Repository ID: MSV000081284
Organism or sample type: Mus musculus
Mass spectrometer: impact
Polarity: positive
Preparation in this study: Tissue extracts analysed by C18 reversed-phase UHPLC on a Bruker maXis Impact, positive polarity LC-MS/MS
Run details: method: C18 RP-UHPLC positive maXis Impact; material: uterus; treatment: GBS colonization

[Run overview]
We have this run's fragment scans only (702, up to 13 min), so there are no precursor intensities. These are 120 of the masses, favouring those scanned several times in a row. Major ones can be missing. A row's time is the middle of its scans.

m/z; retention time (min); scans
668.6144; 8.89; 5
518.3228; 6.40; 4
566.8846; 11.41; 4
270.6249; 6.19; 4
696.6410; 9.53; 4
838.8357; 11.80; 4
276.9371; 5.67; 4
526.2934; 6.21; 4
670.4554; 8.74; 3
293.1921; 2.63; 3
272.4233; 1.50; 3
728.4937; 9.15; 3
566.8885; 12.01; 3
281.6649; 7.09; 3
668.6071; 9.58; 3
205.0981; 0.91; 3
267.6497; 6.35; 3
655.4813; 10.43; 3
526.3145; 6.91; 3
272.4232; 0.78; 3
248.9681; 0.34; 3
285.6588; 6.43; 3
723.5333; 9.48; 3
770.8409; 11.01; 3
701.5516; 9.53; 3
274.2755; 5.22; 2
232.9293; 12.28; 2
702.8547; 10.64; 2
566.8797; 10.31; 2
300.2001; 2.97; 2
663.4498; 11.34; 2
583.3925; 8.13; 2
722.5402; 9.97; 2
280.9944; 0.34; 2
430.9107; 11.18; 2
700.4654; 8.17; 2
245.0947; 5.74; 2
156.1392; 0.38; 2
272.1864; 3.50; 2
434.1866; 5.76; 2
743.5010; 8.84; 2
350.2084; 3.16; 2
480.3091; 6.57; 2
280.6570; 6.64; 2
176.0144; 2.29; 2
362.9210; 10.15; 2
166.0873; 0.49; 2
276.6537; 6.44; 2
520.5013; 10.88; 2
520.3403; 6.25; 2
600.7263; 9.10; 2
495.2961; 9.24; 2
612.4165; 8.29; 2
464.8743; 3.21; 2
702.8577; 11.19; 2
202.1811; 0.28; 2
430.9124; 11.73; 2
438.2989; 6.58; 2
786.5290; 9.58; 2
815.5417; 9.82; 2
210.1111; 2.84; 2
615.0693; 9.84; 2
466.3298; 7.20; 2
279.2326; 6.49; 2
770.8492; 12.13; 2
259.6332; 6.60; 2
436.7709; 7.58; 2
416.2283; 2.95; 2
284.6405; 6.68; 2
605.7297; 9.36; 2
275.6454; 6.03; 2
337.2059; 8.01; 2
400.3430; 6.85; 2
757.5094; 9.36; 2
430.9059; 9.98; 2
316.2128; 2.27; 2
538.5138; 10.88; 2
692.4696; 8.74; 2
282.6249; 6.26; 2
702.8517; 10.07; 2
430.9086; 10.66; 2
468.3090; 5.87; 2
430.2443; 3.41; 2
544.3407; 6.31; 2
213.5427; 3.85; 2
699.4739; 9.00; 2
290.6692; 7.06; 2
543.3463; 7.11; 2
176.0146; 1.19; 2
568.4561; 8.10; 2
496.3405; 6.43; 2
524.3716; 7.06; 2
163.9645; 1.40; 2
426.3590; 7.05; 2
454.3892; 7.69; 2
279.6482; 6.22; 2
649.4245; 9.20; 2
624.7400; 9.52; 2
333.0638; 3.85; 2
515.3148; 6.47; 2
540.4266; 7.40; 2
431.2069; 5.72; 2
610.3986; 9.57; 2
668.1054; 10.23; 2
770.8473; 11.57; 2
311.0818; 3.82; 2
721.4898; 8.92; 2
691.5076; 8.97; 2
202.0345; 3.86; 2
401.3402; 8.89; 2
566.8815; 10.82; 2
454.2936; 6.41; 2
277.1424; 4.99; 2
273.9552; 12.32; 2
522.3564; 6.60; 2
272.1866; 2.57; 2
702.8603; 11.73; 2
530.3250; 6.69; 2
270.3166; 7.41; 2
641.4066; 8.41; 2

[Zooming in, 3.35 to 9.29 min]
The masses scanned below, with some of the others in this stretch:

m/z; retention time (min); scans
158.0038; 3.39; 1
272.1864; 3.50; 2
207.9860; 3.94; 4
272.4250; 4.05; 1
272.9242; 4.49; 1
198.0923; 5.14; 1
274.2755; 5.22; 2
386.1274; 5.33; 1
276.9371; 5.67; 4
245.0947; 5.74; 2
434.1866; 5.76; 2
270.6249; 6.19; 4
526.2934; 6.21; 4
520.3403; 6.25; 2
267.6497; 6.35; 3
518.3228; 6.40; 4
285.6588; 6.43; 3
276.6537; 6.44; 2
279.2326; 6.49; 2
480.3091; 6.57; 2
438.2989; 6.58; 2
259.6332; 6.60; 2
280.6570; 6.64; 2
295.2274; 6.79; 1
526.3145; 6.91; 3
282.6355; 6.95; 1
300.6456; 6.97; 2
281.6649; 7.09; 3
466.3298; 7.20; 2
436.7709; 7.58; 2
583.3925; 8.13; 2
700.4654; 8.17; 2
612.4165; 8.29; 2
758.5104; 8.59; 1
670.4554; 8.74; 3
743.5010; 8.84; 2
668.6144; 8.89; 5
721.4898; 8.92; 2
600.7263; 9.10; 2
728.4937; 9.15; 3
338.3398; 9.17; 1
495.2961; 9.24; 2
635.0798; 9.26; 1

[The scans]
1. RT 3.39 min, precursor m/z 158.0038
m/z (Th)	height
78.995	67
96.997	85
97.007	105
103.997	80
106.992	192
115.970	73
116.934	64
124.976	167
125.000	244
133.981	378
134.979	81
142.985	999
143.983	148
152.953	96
Reads as inorganic or metal-containing ion.

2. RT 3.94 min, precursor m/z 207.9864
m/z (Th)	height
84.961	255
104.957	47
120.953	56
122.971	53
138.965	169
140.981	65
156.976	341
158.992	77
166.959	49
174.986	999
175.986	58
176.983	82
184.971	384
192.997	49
Reads as inorganic or metal-containing ion.

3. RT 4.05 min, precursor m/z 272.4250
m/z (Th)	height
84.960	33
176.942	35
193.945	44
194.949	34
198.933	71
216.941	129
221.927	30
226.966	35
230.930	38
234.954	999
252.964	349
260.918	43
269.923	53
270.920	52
Reads as inorganic or metal-containing ion.

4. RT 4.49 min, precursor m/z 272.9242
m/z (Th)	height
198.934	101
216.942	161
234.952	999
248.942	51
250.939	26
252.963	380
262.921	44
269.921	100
Reads as inorganic or metal-containing ion.

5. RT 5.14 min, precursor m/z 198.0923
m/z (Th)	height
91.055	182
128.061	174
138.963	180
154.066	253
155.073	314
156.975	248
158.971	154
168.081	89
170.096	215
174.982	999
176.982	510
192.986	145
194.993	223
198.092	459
Composition C13H12NO+; not identified further. A better scan would help confirm this. Much of the strong signal is not assigned to this ion.

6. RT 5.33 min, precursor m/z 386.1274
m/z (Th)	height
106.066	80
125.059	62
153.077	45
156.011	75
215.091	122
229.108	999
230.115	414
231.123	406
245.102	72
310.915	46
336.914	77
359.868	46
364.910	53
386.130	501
C18H20N5O3S+; most likely C18H19N5O3S as [M+H]+. No structure assigned. A better scan would help confirm this.
Peaks:
  386.130: C18H20N5O3S+ (precursor)
  229.108: C12H13N4O+
  156.011: C6H6NO2S+
  106.066: C7H8N+

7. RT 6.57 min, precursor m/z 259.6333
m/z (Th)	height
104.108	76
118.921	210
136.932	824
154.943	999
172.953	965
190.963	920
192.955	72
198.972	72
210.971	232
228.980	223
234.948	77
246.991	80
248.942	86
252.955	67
Reads as inorganic or metal-containing ion.

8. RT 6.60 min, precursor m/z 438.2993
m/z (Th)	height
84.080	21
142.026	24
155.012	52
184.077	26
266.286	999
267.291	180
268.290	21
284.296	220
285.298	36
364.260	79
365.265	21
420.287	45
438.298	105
A weak lead: LPE O-16:1, C21H44NO6P, [M+H]+. A better scan would help confirm this.
Peaks:
  438.298: C21H45NO6P+ (precursor)
  420.287: C21H43NO5P+ (loss of H2O)
  284.296: C18H38NO+
  266.286: C18H36N+
  155.012: C3H8O5P+

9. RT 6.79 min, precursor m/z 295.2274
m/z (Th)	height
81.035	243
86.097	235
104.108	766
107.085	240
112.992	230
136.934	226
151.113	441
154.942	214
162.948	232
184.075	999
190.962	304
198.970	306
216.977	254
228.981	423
No annotation.

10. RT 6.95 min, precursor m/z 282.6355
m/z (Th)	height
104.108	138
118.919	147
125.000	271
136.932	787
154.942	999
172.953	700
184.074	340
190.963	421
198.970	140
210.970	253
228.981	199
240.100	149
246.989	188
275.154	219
Reads as inorganic or metal-containing ion.

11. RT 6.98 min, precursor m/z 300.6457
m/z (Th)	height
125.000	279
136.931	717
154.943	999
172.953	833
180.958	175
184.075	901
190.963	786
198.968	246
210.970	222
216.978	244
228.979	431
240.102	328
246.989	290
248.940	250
Reads as inorganic or metal-containing ion.

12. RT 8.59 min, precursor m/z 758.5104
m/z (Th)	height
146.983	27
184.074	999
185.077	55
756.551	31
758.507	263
A weak lead: PC 36:7, C44H74NO8P, [M+H-H2O]+. A better scan would help confirm this.
Peaks:
  758.507: C44H73NO7P+ (precursor)
  184.074: C5H15NO4P+

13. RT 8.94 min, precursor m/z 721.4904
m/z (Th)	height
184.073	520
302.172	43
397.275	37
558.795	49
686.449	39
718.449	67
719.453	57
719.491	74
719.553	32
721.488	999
Formula candidates: C41H69O10+, score 0.13.

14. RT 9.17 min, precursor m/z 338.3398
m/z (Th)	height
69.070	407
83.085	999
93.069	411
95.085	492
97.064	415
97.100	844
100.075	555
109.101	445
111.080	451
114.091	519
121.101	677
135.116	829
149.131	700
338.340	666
No annotation.

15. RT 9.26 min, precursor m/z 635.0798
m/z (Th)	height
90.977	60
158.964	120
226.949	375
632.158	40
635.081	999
Reads as inorganic or metal-containing ion.

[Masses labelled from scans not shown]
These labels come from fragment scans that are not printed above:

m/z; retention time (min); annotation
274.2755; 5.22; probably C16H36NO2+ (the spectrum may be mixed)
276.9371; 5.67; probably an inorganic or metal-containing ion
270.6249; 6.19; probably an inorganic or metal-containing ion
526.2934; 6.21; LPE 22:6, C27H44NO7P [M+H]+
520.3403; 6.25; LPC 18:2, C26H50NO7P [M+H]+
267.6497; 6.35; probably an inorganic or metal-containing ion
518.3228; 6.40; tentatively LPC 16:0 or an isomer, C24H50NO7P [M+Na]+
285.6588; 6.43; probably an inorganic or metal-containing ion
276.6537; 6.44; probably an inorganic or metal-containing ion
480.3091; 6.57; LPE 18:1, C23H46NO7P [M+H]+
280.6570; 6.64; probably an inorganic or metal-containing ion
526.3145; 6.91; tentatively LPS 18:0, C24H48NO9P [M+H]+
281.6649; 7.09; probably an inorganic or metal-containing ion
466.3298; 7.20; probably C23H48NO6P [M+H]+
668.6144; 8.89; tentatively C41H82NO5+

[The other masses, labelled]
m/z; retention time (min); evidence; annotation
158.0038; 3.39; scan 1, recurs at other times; probably an inorganic or metal-containing ion (perhaps background, or a peak's tail)
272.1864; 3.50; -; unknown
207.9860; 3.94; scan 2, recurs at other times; probably an inorganic or metal-containing ion (perhaps background, or a peak's tail)
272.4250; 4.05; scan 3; probably an inorganic or metal-containing ion
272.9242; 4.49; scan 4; probably an inorganic or metal-containing ion
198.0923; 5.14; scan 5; probably C13H12NO+ (the spectrum may be mixed)
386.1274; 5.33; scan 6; probably C18H19N5O3S [M+H]+
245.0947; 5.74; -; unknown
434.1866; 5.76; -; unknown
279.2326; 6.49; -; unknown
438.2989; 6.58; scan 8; tentatively LPE O-16:1, C21H44NO6P [M+H]+
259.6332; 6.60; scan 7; probably an inorganic or metal-containing ion
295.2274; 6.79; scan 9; unknown
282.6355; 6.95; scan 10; probably an inorganic or metal-containing ion
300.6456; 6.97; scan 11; probably an inorganic or metal-containing ion
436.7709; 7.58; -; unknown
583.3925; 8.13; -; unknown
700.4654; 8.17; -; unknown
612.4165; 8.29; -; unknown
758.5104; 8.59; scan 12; tentatively PC 36:7, C44H74NO8P [M+H-H2O]+
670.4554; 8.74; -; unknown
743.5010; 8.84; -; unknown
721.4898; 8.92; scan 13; unknown
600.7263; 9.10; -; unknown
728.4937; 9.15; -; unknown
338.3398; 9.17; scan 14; unknown
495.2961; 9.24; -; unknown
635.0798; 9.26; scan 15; probably an inorganic or metal-containing ion